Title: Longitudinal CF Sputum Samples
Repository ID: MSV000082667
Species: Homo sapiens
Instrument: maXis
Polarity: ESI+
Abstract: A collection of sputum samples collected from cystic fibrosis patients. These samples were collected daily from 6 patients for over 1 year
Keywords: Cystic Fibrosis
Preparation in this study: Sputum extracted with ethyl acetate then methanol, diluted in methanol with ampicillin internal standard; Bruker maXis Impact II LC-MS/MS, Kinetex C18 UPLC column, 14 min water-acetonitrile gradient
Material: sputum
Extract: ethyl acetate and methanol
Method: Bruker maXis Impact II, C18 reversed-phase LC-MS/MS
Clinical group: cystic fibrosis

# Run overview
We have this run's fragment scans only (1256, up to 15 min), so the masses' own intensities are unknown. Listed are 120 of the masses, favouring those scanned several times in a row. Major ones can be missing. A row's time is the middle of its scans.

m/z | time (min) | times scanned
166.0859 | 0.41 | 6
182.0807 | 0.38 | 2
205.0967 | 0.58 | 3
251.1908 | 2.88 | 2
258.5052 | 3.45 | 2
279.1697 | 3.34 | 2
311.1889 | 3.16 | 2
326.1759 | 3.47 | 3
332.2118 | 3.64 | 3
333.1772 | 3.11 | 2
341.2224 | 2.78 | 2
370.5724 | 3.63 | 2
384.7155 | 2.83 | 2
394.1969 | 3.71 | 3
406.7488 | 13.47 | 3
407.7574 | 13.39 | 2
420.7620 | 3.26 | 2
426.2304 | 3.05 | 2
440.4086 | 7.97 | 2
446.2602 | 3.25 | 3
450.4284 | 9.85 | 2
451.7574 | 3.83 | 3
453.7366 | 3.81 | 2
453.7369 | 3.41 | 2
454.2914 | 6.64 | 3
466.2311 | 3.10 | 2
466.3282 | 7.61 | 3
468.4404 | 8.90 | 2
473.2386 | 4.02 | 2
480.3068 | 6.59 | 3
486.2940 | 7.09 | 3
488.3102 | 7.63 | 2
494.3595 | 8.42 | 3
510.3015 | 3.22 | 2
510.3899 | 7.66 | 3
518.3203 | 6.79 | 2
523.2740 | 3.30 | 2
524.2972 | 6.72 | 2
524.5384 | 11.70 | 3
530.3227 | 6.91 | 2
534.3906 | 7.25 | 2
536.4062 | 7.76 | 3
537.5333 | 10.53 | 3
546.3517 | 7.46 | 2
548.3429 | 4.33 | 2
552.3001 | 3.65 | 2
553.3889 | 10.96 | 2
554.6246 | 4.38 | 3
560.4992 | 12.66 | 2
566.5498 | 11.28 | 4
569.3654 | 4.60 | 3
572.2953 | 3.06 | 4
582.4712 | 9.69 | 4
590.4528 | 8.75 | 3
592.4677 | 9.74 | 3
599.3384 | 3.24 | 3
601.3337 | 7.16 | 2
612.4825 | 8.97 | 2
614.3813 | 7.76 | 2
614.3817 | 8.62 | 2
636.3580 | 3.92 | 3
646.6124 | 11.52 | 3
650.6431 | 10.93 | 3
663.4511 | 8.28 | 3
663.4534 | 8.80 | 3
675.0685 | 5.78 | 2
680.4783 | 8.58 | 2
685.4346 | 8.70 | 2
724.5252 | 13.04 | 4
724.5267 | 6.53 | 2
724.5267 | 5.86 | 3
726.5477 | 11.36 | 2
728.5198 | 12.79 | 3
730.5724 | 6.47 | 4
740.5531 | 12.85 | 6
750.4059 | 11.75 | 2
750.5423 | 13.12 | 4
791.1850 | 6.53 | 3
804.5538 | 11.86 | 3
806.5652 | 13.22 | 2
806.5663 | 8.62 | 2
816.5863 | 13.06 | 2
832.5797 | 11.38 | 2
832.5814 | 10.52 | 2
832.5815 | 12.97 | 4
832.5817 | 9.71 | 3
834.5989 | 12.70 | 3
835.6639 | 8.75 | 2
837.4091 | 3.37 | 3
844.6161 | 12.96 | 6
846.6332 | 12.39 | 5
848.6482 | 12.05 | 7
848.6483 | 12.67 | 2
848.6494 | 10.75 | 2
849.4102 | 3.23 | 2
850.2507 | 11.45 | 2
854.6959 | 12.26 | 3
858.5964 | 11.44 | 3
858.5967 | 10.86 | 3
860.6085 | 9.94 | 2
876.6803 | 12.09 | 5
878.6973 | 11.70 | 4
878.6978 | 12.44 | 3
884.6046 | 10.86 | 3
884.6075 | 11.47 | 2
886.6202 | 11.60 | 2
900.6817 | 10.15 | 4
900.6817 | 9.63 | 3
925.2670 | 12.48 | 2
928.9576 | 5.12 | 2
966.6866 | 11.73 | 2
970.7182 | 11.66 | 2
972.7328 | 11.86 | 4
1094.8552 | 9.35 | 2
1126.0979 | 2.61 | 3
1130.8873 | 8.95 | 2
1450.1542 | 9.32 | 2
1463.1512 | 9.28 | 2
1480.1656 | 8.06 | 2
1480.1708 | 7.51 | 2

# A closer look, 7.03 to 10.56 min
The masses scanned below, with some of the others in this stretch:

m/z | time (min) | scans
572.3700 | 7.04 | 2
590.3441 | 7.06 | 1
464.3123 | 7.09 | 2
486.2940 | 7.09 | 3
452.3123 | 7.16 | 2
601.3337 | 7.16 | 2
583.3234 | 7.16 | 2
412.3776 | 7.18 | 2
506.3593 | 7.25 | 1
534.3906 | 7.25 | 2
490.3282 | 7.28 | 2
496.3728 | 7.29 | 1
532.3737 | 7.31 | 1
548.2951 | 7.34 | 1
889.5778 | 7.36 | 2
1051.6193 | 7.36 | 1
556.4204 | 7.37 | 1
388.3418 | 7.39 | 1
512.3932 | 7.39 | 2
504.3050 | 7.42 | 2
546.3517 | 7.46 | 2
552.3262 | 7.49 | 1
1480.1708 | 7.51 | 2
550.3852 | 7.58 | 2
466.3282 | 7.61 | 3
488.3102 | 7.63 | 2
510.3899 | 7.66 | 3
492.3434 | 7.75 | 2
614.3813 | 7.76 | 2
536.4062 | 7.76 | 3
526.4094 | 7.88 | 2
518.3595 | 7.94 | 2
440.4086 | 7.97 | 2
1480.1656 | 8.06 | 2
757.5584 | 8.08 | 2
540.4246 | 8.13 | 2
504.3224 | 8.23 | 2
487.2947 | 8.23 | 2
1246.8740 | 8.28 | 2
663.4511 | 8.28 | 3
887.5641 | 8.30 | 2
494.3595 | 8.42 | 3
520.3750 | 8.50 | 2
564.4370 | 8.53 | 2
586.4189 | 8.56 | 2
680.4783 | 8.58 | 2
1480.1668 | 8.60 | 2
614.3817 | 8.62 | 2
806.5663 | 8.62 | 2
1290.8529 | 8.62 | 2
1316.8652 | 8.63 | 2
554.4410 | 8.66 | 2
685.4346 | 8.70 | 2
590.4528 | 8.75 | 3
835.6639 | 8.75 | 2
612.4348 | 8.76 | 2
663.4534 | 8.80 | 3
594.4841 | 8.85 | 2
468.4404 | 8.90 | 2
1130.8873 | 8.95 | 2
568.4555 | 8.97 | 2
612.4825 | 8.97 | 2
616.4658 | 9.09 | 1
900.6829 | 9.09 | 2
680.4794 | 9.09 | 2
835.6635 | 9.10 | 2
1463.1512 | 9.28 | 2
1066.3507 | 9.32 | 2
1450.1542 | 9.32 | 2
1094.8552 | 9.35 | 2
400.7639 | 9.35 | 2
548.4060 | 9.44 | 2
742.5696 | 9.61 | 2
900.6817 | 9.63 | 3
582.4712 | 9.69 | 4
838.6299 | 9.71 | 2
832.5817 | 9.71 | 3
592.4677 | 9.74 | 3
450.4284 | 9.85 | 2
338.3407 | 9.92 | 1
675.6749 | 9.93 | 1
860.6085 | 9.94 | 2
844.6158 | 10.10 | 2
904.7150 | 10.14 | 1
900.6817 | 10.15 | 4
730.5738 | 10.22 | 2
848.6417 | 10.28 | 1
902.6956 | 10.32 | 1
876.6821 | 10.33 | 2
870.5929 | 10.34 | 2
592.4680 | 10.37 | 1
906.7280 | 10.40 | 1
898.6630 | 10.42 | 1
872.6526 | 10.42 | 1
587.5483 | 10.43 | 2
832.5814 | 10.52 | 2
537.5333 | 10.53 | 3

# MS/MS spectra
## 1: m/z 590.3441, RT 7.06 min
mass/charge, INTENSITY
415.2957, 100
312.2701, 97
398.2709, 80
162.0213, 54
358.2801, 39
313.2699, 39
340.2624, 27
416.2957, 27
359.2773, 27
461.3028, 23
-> Precursor loses C5H7NO3 to 461.3028. Ion C28H52N3O8S+, likely [M+H]+ of C28H51N3O8S; structure open.

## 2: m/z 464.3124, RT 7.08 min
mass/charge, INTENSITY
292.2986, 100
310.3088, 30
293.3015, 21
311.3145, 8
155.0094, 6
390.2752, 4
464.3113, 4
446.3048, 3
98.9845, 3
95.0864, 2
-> The precursor loses C3H6O2 (methyl acetate or propionic acid) to 390.2752. C23H46NO6P, seen as [M+H]+: LPE O-18:2. Class: ether lysophosphatidylethanolamine.

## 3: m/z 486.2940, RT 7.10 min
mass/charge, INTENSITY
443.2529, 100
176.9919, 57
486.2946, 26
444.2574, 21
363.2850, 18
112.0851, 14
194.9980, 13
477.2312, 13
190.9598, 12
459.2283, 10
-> Comes out with scan 2, and together they fit one molecule, C23H46NO6P, as [M+H]+ there and [M+Na]+ here. Assigned ions: 443.2529 C21H41NaO6P+, 363.2850 C21H40NaO3+, 176.9919 C3H7NaO5P+. Tentatively the lipid LPE O-18:2 (C23H46NO6P, [M+Na]+).

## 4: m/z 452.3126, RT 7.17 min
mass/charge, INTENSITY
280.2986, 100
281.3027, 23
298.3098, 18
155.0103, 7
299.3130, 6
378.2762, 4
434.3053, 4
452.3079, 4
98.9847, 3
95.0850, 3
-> Peaks explained: 378.2762 C19H41NO4P+, 298.3098 C19H40NO+, 280.2986 C19H38N+, 155.0103 C3H8O5P+. Tentatively the lipid LPE O-17:1 (C22H46NO6P, [M+H]+).

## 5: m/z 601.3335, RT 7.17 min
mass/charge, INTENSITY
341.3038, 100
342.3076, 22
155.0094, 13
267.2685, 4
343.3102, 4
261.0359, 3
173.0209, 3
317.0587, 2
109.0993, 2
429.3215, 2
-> Fragment formulas: 341.3038 C21H41O3+, 155.0094 C3H8O5P+. Lipid LPI 18:0 (C27H53O12P, [M+H]+); chains and positions are not fixed.

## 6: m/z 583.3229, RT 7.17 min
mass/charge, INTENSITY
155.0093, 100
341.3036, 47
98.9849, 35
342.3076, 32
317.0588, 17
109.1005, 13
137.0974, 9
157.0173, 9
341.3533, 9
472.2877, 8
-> Appears at about the same time as scan 5, and the two masses fit one molecule, C27H53O12P, as [M+H]+ there and [M+H-H2O]+ here. The ion is then C27H52O11P+.

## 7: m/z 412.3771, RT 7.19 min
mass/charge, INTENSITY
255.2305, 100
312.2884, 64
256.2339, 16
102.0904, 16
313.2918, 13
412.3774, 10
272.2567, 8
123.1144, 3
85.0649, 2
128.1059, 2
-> Assigned product ions: 312.2884 C19H38NO2+, 255.2305 C16H31O2+, 102.0904 C5H12NO+. Ion C25H50NO3+, likely [M+H]+ of C25H49NO3; structure open. Class: Fatty Acyls.
Ranked candidates for C25H49NO3 [M+H]+:
- CCCCCCCCCCCCCC(=O)OCCN1C(C)(C)CC(O)CC1(C)C (in silico): 0.18
- none of these: 0.82

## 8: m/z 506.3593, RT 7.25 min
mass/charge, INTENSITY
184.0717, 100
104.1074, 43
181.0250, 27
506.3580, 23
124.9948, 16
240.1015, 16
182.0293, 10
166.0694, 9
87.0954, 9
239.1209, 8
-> Fragment formulas: 181.0250 C5H10O5P+, 104.1074 C5H14NO+. Composition C26H53NO6P+; not identified further.

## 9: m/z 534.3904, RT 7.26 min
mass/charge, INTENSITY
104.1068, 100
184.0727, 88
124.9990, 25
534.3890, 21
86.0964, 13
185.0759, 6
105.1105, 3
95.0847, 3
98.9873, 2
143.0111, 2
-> Peaks explained: 124.9990 C2H6O4P+, 104.1068 C5H14NO+, 86.0964 C5H12N+. Ion C28H57NO6P+, likely [M+H]+ of C28H56NO6P; structure open. Class: Glycerophospholipids.

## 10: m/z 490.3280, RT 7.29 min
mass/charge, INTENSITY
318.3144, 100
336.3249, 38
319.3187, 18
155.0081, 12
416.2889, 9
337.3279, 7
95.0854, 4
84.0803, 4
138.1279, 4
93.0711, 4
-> Assigned product ions: 336.3249 C22H42NO+, 318.3144 C22H40N+. Ion C25H49NO6P+, likely [M+H]+ of C25H48NO6P; structure open. Class: Glycerophospholipids.
Ranked candidates for C25H48NO6P [M+H]+:
- CCC=CCC=CCC=CCCCCCCCCCCNCCOP(=O)(O)OCC(O)CO (in silico): 0.06
- CCCCCCCCC=CCCCCCCCCC#COCC(O)COP(=O)(O)OCCN: 0.04
- none of these: 0.90

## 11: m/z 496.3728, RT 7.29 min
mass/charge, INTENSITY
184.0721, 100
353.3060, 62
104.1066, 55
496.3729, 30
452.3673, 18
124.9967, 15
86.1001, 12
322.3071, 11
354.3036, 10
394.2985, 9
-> Tentatively the lipid LPC O-17:0 (C25H54NO6P, [M+H]+). A better scan would help confirm this.

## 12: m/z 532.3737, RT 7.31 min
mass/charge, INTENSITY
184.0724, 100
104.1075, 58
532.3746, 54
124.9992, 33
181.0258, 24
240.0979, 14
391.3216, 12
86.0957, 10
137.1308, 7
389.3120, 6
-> Peaks explained: 240.0979 C8H19NO5P+, 181.0258 C5H10O5P+, 124.9992 C2H6O4P+, 104.1075 C5H14NO+. Tentatively the lipid LPC O-20:3 (C28H54NO6P, [M+H]+).

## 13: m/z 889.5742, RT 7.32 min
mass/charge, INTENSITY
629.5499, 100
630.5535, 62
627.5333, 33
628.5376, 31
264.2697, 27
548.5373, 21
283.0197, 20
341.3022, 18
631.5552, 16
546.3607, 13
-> Best ion formula, uncertain: C47H86O13P+. A better scan would help confirm this.

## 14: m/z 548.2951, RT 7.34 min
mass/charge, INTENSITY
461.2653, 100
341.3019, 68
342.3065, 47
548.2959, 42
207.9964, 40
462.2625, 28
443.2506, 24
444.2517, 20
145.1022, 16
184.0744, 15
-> Fragments: 461.2653 C23H42O7P+, 443.2506 C21H41NaO6P+. Tentatively the lipid LPS 18:0 (C24H48NO9P, [M+Na]+).

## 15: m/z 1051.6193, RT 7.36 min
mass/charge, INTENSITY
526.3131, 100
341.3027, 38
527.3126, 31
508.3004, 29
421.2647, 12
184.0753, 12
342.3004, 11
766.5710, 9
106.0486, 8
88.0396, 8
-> Comes out with scan 14, and the two masses fit one molecule, C24H48NO9P, as [M+Na]+ there and [2M+H]+ here. That would make the ion C48H97N2O18P2+.

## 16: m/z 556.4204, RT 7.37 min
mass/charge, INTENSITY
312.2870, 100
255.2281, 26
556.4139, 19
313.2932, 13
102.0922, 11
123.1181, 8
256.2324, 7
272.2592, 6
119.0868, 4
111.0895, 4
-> Best ion formula, uncertain: C31H58NO7+. A better scan would help confirm this.

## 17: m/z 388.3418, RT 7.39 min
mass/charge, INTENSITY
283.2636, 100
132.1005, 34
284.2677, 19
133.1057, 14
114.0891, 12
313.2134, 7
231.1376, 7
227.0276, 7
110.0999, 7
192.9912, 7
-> No formula scored well. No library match.

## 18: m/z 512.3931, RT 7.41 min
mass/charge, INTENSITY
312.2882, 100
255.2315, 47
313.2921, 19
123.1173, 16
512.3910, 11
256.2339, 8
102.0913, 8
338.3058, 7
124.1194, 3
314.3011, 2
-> Best ion formula, uncertain: C29H54NO6+. A better scan would help confirm this.

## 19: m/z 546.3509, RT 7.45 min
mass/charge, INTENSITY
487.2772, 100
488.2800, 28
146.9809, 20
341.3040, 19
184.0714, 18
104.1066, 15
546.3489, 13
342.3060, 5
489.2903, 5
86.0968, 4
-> Precursor loses C3H9N to 487.2772. Fragments: 487.2772 C23H45NaO7P+, 146.9809 C2H5NaO4P+. Tentatively the lipid LPC 18:0 (C26H54NO7P, [M+Na]+).

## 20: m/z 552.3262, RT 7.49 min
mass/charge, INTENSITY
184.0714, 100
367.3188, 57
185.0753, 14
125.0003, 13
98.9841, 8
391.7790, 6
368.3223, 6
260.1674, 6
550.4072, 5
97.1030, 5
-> Best ion formula, uncertain: C26H51NO9P+. A better scan would help confirm this.

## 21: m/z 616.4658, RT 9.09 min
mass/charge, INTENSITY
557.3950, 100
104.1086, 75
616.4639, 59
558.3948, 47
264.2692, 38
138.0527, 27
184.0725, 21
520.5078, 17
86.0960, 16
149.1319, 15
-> Fragments: 149.1319 C11H17+, 86.0960 C5H12N+. Best ion formula, uncertain: C32H68NNaO6P+.

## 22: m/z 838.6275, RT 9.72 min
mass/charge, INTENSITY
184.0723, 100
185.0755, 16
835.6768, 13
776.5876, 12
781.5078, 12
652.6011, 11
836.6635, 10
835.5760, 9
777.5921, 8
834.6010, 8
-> Tentatively the lipid PC 40:4 (C48H88NO8P, [M+H]+).

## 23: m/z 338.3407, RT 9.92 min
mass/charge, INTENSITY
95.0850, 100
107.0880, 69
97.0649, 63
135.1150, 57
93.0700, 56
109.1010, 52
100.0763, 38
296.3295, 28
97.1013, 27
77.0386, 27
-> Precursor loses C2H2O to 296.3295. Ion C22H44NO+, likely [M+H]+ of C22H43NO; structure open. Class: Fatty Acyls. A better scan would help confirm this.

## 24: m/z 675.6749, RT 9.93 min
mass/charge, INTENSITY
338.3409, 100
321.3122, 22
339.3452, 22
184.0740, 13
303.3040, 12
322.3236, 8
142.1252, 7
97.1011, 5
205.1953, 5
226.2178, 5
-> Elutes with scan 23, and together they fit one molecule, C22H43NO, as [M+H]+ there and [2M+H]+ here. That would make the ion C44H87N2O2+.

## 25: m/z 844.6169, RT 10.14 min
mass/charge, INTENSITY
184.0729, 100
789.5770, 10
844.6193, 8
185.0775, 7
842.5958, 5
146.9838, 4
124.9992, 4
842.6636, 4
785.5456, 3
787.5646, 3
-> Best ion formula, uncertain: C48H88NNaO7P+.

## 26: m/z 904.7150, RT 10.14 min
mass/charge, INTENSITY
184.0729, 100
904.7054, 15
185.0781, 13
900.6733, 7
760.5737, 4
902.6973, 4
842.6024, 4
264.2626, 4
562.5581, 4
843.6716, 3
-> Ion C54H99NO7P+, likely [M+H]+ of C54H98NO7P; structure open. Class: Glycerophospholipids.

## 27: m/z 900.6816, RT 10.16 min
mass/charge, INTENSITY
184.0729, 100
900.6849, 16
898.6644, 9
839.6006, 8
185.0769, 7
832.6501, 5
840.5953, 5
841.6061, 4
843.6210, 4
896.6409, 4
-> Best ion formula, uncertain: C54H95NO7P+. A better scan would help confirm this.

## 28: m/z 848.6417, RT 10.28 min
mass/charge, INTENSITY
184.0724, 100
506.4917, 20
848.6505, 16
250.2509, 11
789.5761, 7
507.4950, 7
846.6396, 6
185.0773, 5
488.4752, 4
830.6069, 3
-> Tentatively the lipid PC O-42:7 (C50H88NO7P, [M+H]+). What was isolated is the M+2 isotope of that ion.

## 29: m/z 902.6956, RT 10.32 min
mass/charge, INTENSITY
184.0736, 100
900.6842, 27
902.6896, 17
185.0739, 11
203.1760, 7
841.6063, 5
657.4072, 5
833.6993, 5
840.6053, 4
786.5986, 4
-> Best ion formula, uncertain: C54H97NO7P+.

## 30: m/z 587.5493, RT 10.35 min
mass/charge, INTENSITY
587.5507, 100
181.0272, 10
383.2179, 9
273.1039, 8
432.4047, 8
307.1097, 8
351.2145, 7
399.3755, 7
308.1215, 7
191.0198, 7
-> Best ion formula, uncertain: C38H71N2O2+.

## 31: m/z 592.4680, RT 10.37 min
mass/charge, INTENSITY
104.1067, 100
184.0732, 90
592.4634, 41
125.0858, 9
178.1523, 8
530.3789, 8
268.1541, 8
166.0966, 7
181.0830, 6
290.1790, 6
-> Probably LPC O-24:1, C32H66NO6P, as [M+H]+.

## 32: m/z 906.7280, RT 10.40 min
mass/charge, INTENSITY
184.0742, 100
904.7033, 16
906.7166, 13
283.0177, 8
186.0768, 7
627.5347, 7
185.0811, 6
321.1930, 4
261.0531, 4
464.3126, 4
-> Fragments: 627.5347 C41H71O4+, 464.3126 C23H47NO6P+, 185.0811 C9H13O4+. Probably PC O-46:5, C54H100NO7P, as [M+H]+.

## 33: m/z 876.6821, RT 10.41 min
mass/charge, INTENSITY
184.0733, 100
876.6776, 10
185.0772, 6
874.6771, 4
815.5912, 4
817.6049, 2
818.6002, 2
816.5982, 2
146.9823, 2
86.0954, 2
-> Ion C52H95NO7P+, likely [M+H]+ of C52H94NO7P; structure open.

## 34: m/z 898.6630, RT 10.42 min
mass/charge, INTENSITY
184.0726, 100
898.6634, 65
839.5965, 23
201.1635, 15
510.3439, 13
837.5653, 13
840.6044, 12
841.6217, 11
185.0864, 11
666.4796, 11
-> Best ion formula, uncertain: C52H94NNaO7P+. Another ion of the same compound would help confirm this.

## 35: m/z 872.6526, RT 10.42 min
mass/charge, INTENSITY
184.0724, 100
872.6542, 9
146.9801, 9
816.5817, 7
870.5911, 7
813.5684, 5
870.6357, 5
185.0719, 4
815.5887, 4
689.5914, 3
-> Best ion formula, uncertain: C52H91NO7P+. A better scan would help confirm this.

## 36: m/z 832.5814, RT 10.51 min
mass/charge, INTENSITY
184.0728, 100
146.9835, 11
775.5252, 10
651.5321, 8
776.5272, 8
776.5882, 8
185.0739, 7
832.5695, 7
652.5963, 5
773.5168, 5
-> Assigned product ions: 775.5252 C45H76O8P+, 146.9835 C4H4O4P+. Tentatively the lipid PC 40:7 (C48H82NO8P, [M+H]+).

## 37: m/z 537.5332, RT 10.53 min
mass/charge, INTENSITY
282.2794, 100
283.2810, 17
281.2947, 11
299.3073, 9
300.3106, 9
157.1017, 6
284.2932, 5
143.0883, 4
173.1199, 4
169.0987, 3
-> Composition C34H69N2O2+; not identified further. A better scan would help confirm this.

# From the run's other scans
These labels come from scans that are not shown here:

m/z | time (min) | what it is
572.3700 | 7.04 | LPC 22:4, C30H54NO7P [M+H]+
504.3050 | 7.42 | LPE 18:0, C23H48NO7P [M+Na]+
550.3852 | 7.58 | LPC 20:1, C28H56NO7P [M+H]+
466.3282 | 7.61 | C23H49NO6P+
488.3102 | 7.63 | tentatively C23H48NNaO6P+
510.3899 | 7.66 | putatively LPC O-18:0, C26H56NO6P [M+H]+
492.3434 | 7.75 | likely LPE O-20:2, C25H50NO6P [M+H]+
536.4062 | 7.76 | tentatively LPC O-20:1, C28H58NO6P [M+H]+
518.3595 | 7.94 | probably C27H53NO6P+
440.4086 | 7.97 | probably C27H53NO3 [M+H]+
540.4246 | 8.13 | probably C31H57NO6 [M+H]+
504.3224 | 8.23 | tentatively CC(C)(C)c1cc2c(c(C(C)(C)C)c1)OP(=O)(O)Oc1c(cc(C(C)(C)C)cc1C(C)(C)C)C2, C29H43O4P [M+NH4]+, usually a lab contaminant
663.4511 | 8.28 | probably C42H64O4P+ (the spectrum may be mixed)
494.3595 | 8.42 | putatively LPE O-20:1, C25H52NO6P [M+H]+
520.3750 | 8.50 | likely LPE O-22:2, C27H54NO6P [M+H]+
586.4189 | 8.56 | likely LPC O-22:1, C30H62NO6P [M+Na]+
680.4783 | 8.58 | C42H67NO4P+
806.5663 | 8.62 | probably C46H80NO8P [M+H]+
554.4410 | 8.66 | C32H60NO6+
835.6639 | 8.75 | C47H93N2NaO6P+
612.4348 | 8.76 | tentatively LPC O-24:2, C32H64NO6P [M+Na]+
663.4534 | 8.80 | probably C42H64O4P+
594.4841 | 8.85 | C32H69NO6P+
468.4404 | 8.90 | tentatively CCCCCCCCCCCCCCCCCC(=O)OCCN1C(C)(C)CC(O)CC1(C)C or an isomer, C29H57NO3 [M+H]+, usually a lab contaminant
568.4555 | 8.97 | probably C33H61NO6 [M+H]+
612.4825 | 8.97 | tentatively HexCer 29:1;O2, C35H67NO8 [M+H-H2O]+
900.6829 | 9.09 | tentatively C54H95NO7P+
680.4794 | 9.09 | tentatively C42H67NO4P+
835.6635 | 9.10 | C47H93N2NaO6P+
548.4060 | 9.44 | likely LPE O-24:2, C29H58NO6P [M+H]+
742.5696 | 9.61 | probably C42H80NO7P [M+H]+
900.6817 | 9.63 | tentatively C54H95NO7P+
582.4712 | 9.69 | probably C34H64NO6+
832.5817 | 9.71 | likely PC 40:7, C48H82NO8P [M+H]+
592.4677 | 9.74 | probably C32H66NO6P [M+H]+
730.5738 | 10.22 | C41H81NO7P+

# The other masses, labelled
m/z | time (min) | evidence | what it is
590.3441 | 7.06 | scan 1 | probably C28H51N3O8S [M+H]+
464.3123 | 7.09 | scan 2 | putatively LPE O-18:2, C23H46NO6P [M+H]+
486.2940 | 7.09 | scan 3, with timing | probably [M+Na]+ of the molecule that gives 464.3123 (putatively LPE O-18:2)
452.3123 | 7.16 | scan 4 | tentatively LPE O-17:1, C22H46NO6P [M+H]+
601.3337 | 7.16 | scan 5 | LPI 18:0, C27H53O12P [M+H]+
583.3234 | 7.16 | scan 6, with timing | probably [M+H-H2O]+ of the molecule that gives 601.3337 (LPI 18:0)
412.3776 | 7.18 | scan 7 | probably C25H49NO3 [M+H]+
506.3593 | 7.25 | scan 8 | probably C26H53NO6P+
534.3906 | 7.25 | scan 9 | probably C28H56NO6P [M+H]+
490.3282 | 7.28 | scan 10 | probably C25H48NO6P [M+H]+
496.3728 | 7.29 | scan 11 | tentatively LPC O-17:0, C25H54NO6P [M+H]+
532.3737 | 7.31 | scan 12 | tentatively LPC O-20:3, C28H54NO6P [M+H]+
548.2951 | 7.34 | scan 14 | tentatively LPS 18:0, C24H48NO9P [M+Na]+
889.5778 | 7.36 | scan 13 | tentatively C47H86O13P+
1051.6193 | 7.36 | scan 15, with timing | probably [2M+H]+ of the molecule that gives 548.2951 (tentatively LPS 18:0)
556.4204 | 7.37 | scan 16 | tentatively C31H58NO7+
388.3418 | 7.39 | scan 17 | no label
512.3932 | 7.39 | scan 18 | tentatively C29H54NO6+
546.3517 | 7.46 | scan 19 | tentatively LPC 18:0, C26H54NO7P [M+Na]+
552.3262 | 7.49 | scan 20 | tentatively C26H51NO9P+
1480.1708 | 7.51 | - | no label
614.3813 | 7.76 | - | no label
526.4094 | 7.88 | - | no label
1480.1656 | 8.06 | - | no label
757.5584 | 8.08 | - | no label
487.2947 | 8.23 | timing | probably [M+H]+ of the molecule that gives 504.3224 (C29H43O4P), usually a lab contaminant
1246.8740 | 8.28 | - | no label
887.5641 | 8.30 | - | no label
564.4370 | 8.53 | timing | probably [M+H]+ of the molecule that gives 586.4189 (likely LPC O-22:1)
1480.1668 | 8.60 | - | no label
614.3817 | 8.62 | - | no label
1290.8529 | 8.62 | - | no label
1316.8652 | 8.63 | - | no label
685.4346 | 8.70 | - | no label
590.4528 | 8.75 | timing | probably [M+H]+ of the molecule that gives 612.4348 (tentatively LPC O-24:2)
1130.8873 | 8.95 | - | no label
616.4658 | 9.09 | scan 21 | tentatively C32H68NNaO6P+
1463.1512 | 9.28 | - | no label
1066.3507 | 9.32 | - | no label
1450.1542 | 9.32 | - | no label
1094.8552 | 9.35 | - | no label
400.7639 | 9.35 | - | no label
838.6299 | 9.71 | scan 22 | tentatively PC 40:4, C48H88NO8P [M+H]+
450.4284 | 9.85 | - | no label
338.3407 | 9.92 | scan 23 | probably C22H43NO [M+H]+
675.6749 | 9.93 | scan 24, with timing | probably [2M+H]+ of the molecule that gives 338.3407 (C22H43NO)
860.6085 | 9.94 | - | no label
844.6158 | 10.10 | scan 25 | tentatively C48H88NNaO7P+
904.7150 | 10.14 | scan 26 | probably C54H98NO7P [M+H]+
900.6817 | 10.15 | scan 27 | tentatively C54H95NO7P+
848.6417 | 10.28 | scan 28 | perhaps an isotope peak of C50H89NO7P+
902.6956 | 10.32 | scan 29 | tentatively C54H97NO7P+
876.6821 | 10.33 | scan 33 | probably C52H94NO7P [M+H]+
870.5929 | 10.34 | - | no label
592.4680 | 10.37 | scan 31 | likely LPC O-24:1, C32H66NO6P [M+H]+
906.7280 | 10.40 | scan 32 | likely PC O-46:5, C54H100NO7P [M+H]+
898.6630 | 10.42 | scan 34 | tentatively C52H94NNaO7P+
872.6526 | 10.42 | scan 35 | tentatively C52H91NO7P+
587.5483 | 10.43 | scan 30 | tentatively C38H71N2O2+
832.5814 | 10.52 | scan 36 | tentatively PC 40:7, C48H82NO8P [M+H]+
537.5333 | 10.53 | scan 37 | probably C34H69N2O2+

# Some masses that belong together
- At 7.09 min, 2 masses probably come from one molecule, putatively LPE O-18:2 (C23H46NO6P): 464.3123 [M+H]+ and 486.2940 [M+Na]+.
- At 7.16 min, 2 masses probably come from one molecule, LPI 18:0 (C27H53O12P): 601.3337 [M+H]+ and 583.3234 [M+H-H2O]+.
- At 7.34 min, 2 masses probably come from one molecule, tentatively LPS 18:0 (C24H48NO9P): 548.2951 [M+Na]+ and 1051.6193 [2M+H]+.
- At 8.23 min, 2 masses probably come from one molecule, tentatively CC(C)(C)c1cc2c(c(C(C)(C)C)c1)OP(=O)(O)Oc1c(cc(C(C)(C)C)cc1C(C)(C)C)C2 (C29H43O4P), usually a lab contaminant: 504.3224 [M+NH4]+ and 487.2947 [M+H]+.
- At 8.56 min, 2 masses probably come from one molecule, likely LPC O-22:1 (C30H62NO6P): 586.4189 [M+Na]+ and 564.4370 [M+H]+.
- At 8.76 min, 2 masses probably come from one molecule, tentatively LPC O-24:2 (C32H64NO6P): 612.4348 [M+Na]+ and 590.4528 [M+H]+.
- At 9.92 min, 2 masses probably come from one molecule, C22H43NO: 338.3407 [M+H]+ and 675.6749 [2M+H]+.